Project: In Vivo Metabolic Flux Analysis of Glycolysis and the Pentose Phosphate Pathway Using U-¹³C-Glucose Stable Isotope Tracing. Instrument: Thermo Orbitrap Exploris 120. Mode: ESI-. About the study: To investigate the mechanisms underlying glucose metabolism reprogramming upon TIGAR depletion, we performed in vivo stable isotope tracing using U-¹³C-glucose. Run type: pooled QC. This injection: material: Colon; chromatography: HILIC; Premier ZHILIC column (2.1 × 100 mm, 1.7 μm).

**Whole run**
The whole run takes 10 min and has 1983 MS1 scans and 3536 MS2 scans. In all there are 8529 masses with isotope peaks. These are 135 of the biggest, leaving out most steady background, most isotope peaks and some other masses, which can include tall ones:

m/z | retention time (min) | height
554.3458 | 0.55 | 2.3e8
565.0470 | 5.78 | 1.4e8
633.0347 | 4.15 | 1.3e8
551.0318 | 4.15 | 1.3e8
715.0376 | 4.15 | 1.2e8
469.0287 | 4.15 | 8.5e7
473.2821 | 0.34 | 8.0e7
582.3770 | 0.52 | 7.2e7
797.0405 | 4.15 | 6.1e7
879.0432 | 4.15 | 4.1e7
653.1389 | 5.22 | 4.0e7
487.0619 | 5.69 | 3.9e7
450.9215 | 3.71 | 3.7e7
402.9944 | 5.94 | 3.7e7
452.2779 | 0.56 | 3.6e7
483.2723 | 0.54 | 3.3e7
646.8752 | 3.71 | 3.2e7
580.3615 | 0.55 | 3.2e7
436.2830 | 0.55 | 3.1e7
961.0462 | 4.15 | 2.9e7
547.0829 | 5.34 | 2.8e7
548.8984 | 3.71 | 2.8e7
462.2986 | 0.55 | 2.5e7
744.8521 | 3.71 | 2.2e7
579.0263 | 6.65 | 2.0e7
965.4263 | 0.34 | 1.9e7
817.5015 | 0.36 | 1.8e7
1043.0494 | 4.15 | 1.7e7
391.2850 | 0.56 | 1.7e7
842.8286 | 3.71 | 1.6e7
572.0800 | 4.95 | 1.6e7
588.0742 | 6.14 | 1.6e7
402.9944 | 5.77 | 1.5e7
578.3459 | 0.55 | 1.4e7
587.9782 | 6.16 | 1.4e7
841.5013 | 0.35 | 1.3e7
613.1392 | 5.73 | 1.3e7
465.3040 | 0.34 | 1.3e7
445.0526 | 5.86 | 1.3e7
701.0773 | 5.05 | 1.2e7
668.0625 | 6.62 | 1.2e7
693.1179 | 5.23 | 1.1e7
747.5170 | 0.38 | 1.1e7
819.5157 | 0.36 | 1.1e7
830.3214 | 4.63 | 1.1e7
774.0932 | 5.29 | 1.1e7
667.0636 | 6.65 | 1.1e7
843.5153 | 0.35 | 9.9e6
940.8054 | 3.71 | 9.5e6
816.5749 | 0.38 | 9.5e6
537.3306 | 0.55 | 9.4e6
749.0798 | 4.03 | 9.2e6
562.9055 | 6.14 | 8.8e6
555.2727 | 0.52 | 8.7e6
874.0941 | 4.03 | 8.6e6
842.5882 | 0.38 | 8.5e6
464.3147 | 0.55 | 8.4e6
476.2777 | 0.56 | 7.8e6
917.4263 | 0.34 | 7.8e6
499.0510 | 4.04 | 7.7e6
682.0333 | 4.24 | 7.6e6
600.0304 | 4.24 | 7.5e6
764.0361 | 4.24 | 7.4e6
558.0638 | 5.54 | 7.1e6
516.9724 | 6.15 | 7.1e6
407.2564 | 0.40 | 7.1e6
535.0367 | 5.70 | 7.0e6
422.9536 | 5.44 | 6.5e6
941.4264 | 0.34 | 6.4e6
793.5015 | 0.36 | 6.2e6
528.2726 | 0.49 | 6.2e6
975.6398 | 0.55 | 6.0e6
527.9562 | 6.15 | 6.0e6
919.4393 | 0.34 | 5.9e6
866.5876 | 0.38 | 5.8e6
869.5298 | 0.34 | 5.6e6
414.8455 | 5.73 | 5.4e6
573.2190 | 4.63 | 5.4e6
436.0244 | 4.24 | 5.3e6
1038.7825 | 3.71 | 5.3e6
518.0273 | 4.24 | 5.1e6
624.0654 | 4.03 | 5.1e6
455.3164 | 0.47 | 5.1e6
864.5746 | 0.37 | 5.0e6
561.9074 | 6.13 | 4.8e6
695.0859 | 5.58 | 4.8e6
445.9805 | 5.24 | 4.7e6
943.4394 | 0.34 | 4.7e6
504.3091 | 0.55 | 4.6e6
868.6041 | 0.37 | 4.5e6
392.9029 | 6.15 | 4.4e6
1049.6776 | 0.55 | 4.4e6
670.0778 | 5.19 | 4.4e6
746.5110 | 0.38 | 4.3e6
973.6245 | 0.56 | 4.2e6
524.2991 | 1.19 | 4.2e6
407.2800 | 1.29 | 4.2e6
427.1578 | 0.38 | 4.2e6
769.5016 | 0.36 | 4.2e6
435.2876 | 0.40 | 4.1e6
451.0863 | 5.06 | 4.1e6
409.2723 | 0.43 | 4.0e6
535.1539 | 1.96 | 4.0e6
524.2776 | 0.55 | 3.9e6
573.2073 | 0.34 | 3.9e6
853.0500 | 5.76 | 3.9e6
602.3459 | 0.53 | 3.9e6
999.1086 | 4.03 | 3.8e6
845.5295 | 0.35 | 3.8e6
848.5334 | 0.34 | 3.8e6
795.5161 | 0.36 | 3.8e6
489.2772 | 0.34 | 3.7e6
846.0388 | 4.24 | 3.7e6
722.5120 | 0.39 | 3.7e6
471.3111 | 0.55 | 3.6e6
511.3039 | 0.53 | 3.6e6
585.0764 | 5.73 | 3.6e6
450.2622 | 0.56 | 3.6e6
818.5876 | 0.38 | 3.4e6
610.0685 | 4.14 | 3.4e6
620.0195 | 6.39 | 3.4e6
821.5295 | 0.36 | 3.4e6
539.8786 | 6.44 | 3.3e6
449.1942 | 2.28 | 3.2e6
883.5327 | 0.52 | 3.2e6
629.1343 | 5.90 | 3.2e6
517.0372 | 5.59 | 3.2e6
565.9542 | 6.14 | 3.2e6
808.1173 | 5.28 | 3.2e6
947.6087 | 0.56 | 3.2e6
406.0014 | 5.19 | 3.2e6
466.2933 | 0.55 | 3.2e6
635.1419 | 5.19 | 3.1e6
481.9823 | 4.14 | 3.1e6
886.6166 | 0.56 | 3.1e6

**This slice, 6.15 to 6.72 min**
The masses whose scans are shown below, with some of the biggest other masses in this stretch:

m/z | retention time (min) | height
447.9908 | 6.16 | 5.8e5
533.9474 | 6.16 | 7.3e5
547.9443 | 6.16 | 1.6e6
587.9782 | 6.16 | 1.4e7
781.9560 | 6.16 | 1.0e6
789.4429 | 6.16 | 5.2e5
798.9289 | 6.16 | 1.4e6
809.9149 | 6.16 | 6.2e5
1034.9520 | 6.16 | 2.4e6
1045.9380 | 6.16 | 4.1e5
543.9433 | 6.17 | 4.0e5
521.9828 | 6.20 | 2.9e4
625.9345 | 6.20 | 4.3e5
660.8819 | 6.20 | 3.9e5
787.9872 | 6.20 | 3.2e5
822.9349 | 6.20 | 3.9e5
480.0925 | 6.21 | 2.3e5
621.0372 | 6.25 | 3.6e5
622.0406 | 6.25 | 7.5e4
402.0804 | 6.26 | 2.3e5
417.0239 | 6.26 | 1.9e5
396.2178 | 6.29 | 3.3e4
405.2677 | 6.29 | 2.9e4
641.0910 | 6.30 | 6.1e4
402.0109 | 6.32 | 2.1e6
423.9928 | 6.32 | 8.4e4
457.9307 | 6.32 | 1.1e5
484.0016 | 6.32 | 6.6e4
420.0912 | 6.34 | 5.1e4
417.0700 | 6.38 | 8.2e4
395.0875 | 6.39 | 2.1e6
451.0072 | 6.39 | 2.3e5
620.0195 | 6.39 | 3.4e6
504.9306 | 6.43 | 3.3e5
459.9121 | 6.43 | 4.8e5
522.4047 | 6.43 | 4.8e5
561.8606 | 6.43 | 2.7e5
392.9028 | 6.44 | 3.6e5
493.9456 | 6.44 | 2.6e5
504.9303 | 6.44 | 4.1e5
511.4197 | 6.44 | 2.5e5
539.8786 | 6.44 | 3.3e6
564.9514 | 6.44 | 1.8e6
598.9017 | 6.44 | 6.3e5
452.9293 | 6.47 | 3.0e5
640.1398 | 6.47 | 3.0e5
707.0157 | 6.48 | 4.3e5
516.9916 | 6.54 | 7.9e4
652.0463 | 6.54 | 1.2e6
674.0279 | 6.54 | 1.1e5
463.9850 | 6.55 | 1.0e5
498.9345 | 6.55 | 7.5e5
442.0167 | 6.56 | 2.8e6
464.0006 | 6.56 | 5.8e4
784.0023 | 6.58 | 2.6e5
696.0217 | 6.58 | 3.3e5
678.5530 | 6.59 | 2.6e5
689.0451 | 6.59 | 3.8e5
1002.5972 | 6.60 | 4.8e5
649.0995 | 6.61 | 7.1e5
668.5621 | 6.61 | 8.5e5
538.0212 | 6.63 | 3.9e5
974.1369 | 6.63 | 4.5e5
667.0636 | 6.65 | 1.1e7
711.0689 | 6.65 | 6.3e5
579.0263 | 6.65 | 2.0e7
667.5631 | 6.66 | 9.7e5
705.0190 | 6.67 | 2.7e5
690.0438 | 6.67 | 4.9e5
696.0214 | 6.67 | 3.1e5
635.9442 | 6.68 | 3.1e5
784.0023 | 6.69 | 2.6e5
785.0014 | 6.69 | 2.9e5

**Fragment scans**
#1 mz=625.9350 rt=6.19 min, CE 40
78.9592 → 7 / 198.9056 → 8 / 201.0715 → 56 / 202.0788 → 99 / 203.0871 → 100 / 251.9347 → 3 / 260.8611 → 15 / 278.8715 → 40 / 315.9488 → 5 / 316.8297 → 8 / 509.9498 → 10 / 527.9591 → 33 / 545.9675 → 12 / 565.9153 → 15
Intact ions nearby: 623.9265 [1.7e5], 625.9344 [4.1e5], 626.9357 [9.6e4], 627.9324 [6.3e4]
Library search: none. No formula scored well. Neutral losses: C2H4O2 to 565.9153, H3PO4 to 527.9591.

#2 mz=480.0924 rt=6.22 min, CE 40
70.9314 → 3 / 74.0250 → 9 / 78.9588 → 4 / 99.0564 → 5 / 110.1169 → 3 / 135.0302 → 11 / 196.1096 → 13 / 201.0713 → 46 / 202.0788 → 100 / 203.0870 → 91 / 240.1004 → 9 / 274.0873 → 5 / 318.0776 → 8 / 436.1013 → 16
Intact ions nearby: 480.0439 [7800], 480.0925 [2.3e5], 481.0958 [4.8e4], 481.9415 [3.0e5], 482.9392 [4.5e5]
Likely copper adduct ion: CuC18H27NO10-.

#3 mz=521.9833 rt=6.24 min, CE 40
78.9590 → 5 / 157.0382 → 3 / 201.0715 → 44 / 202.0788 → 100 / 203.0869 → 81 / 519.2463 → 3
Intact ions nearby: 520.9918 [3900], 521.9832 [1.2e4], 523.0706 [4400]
Ion formula C10H15N5O14P3-; adduct and structure open.

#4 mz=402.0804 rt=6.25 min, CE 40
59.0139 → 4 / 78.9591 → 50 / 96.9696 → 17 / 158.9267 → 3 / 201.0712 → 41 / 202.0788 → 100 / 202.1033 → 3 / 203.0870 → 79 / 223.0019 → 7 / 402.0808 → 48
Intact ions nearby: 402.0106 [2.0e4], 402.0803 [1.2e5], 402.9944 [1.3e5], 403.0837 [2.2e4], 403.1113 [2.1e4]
Tentative composition C12H21NO12P-.

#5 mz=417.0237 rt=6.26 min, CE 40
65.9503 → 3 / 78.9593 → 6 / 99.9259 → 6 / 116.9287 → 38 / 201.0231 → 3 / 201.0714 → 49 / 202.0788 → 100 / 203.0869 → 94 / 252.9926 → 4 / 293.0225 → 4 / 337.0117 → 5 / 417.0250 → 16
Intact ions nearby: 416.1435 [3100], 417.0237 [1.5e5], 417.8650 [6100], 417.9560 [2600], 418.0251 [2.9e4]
Likely copper adduct ion: CuC14H16N3O8-.

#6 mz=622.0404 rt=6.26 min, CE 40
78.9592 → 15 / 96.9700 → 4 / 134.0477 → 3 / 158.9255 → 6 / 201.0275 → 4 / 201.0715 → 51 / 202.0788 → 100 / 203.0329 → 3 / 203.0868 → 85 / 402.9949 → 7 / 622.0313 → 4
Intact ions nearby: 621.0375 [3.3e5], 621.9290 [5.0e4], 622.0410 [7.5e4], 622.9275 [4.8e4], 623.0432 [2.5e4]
C17H23N2O19P2-; most likely C17H24N2O19P2 as [M-H]-. No structure assigned. What was isolated is the M+1 isotope of that ion.

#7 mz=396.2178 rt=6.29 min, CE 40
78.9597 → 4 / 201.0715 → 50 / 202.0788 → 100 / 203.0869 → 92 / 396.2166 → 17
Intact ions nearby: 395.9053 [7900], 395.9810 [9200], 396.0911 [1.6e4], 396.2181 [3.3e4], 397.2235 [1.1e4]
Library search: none. Formula candidates: C24H30NO4-, score 0.95. Top candidate: [M-H]- of C24H31NO4. The spectrum may be mixed.

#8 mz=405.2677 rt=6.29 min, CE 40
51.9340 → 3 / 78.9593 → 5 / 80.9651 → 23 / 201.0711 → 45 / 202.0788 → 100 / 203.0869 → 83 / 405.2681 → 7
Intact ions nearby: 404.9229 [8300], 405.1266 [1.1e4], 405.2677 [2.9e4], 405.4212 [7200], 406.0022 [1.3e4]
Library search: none. Formula candidates: C21H41O5S-, score 0.43. The spectrum may be mixed.

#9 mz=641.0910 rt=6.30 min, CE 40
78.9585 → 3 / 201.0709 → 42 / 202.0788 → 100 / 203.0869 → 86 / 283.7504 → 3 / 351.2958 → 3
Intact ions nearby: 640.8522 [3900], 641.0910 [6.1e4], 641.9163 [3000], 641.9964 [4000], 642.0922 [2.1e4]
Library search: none. Formula candidates: C26H26O17P-, score 0.70. Top candidate: [M-H]- of C26H27O17P.

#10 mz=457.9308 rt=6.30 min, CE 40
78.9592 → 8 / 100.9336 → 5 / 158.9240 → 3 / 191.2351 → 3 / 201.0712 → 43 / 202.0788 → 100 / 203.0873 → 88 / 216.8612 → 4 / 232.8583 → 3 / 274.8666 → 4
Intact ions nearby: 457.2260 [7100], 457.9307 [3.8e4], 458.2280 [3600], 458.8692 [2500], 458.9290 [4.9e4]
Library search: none. Formula candidates: C16H11BrCl2N3O4-, score 0.19.

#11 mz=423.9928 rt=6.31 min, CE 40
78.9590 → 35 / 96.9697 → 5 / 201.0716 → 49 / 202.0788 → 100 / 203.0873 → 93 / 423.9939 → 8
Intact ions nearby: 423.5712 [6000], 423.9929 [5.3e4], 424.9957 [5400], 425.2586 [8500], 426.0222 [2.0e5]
Ion formula C9H13N3NaO11P2-; adduct and structure open. This ion alone may not settle the call. Some main peaks are unassigned, so the spectrum may be mixed.

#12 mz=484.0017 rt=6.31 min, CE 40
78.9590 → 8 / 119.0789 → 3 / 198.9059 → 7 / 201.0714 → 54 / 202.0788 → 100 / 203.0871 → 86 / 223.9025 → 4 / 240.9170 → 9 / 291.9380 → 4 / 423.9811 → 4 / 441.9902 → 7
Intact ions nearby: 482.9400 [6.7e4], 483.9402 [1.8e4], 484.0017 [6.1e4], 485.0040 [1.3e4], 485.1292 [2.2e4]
Likely copper adduct ion: CuC18H17N2O8S-.

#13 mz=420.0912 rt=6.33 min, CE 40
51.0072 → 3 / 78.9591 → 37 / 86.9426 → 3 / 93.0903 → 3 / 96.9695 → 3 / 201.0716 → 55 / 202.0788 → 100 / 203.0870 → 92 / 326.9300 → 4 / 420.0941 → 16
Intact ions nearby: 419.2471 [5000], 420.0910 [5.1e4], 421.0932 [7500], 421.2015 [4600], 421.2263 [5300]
Likely copper adduct ion: CuC17H27NO5S-.

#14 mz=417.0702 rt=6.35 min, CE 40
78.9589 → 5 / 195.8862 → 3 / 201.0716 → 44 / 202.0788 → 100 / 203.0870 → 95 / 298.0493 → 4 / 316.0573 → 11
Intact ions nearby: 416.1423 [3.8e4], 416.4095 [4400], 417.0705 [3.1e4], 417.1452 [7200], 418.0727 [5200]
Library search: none. Formula candidates: C15H18N2O10P-, score 0.76; C16H18ClN2O9-, score 0.24. Top candidate: [M-H]- of C15H19N2O10P. Under C15H18N2O10P-: fragments: 298.0493 C12H13NO6P-, 78.9589 O3P-.

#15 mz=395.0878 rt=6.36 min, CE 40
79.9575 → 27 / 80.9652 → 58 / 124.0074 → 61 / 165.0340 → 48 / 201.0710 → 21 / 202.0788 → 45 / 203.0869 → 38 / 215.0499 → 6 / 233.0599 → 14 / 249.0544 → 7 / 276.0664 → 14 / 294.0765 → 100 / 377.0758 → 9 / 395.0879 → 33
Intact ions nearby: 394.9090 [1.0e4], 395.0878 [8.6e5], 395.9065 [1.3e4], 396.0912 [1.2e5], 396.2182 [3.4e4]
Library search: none. Formula candidates: C12H19N4O9S-, score 0.23.

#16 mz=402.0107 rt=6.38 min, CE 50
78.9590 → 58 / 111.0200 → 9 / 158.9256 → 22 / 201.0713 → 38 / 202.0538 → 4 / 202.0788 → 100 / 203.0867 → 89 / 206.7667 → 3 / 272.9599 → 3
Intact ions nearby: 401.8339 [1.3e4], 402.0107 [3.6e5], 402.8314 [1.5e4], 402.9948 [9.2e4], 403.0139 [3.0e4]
Tentative composition C9H14N3O11P2-. This spectrum alone may not be enough to confirm it. Some main peaks are unassigned, so the spectrum may be mixed.

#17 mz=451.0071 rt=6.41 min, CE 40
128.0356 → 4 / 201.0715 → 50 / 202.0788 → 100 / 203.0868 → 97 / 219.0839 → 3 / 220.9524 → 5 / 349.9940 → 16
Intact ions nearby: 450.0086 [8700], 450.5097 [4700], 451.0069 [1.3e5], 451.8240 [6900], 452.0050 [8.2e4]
Likely copper adduct ion: CuC13H21O11Cl-.

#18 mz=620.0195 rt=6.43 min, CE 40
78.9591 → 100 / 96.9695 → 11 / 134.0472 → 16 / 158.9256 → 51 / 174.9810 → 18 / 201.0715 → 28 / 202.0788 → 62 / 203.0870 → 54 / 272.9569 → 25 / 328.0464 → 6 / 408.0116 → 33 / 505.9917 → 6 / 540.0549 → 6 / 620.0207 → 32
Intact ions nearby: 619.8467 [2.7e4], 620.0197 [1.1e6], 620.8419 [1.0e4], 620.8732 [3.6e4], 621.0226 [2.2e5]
[M-H]- of C15H22N5O16P3; a weak lead is Nc1ncnc2c1ncn2C1OC(COP(=O)(O)OP(=O)(O)OCC2OCC(O)=C2O)C(O)C1OP(=O)(O)O or something close to it. Class: Purine nucleotides.
Peaks: 78.9591 = O3P-; 96.9695 = H2O4P-; 134.0472 = C5H4N5-; 272.9569 = C5H7O9P2-; 328.0464 = C8H16N3O7P2-; 408.0116 = C10H12N5O9P2-; 540.0549 = C15H20N5O13P2- loss of HPO3; 620.0207 = precursor

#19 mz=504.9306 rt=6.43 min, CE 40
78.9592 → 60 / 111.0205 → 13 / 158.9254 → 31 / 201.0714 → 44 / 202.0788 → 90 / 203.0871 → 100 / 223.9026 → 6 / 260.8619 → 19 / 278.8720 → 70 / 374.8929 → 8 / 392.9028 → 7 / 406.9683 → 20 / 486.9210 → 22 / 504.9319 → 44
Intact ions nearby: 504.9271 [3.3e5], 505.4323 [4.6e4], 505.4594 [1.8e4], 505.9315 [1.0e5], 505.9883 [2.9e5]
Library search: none. No formula scored well. Neutral losses: H2O to 486.9210. Low-mass fragments fit 111.0205 C4H3N2O2-.

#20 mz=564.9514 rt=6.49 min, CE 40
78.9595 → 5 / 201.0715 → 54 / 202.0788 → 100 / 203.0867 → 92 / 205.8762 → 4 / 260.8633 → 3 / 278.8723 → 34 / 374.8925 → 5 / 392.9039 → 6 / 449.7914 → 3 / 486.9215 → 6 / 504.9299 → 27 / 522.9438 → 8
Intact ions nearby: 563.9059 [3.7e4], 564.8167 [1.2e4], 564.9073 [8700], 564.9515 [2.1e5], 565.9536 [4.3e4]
Reads as inorganic or metal-containing ion.

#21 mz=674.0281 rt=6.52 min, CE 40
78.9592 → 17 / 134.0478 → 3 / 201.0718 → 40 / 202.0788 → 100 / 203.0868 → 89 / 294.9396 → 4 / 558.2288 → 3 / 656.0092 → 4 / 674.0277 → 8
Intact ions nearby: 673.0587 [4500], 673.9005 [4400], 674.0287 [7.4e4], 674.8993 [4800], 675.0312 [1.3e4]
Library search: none. No formula scored well.

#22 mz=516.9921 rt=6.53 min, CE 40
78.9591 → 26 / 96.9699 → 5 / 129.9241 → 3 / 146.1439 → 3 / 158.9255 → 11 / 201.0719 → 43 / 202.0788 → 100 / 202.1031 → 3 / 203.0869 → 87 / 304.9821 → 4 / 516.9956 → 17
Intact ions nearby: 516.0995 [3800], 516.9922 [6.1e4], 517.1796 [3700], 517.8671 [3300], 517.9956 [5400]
Likely copper adduct ion: CuC15H19N2O12Cl-.

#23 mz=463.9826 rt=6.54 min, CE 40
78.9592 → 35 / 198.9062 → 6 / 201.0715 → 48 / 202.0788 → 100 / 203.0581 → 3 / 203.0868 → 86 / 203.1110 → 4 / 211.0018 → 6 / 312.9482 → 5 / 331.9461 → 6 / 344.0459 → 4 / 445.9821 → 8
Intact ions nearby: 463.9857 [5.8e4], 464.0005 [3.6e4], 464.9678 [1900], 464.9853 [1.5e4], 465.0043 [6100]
Likely copper adduct ion: CuC13H16NO12Na-.

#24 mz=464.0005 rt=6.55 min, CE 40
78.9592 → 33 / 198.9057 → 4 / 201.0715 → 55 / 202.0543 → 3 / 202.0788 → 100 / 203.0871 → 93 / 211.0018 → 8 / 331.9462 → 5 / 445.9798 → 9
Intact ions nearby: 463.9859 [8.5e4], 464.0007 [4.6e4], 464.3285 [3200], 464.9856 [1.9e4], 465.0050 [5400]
Likely copper adduct ion: CuC14H18O12Na-. The spectrum may be mixed.

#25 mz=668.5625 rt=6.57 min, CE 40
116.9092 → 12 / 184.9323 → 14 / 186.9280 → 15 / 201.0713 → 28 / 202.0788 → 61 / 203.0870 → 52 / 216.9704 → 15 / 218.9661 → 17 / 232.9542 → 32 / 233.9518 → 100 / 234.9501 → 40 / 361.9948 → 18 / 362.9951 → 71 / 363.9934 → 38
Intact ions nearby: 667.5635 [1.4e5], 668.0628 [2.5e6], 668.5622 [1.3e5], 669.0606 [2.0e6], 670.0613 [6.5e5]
Reads as inorganic or metal-containing ion. The spectrum may be mixed.

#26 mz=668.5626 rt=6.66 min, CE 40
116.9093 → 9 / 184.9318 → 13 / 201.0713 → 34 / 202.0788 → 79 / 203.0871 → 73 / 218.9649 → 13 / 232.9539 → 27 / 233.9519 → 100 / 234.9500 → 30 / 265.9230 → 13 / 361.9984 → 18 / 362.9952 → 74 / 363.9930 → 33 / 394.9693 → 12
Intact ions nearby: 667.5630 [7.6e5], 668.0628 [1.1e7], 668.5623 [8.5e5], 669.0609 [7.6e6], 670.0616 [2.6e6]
Reads as inorganic or metal-containing ion. The spectrum may be mixed.

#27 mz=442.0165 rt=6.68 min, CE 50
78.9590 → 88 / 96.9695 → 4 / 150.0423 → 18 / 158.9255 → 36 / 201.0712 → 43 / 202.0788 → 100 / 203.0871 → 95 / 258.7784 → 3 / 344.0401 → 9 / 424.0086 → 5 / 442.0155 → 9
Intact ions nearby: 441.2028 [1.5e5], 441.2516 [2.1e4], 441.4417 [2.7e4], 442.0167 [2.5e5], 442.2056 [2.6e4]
Likely copper adduct ion: CuC14H19O12-.

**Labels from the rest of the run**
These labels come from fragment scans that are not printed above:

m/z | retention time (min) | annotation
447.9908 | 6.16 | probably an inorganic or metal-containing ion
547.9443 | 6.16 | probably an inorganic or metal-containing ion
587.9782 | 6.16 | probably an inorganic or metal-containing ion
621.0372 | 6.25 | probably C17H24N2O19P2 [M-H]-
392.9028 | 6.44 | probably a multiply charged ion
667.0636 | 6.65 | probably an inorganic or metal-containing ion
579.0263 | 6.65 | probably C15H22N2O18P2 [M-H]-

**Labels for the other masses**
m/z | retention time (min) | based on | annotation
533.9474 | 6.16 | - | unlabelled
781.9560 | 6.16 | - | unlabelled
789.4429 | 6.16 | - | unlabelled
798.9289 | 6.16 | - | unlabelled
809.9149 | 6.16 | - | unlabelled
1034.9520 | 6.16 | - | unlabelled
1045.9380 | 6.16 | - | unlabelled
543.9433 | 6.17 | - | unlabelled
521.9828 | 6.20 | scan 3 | probably C10H15N5O14P3-
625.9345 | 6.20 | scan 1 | unlabelled
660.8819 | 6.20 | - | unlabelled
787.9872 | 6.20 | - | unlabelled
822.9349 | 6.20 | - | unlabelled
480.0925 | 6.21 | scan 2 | probably a copper adduct ion
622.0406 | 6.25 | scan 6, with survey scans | probably an isotope peak of 621.0372
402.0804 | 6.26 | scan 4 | tentatively C12H21NO12P-
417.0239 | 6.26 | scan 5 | probably a copper adduct ion
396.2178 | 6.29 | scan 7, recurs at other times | unlabelled (perhaps background, or a peak's tail)
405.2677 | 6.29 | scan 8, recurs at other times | unlabelled (perhaps background, or a peak's tail)
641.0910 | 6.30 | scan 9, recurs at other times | unlabelled (perhaps background, or a peak's tail)
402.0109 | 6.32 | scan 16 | tentatively C9H14N3O11P2- (the spectrum may be mixed)
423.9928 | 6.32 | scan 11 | probably C9H13N3NaO11P2- (the spectrum may be mixed)
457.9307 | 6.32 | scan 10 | unlabelled
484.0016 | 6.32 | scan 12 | probably a copper adduct ion
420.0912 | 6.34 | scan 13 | probably a copper adduct ion
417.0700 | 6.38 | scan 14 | unlabelled
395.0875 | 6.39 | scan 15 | unlabelled
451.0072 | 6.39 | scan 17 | probably a copper adduct ion
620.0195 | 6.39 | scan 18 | tentatively Nc1ncnc2c1ncn2C1OC(COP(=O)(O)OP(=O)(O)OCC2OCC(O)=C2O)C(O)C1OP(=O)(O)O or an isomer, C15H22N5O16P3 [M-H]-
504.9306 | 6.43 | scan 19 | unlabelled
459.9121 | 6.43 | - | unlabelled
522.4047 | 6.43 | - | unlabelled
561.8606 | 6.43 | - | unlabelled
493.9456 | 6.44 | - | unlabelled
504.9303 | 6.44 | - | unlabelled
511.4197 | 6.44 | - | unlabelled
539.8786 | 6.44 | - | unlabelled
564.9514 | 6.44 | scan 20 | probably an inorganic or metal-containing ion
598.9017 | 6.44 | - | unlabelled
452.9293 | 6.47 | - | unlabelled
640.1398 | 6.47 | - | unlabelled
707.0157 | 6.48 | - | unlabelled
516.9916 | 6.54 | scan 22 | probably a copper adduct ion
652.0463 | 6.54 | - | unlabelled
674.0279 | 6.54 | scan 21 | unlabelled
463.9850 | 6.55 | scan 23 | probably a copper adduct ion
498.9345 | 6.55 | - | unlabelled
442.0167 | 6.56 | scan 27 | probably a copper adduct ion
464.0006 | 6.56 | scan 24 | probably a copper adduct ion
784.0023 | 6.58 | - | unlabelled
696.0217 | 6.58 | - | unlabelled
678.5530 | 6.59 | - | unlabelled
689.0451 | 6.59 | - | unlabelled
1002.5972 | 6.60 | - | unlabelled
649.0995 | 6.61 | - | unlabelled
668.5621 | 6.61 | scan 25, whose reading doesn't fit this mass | unlabelled
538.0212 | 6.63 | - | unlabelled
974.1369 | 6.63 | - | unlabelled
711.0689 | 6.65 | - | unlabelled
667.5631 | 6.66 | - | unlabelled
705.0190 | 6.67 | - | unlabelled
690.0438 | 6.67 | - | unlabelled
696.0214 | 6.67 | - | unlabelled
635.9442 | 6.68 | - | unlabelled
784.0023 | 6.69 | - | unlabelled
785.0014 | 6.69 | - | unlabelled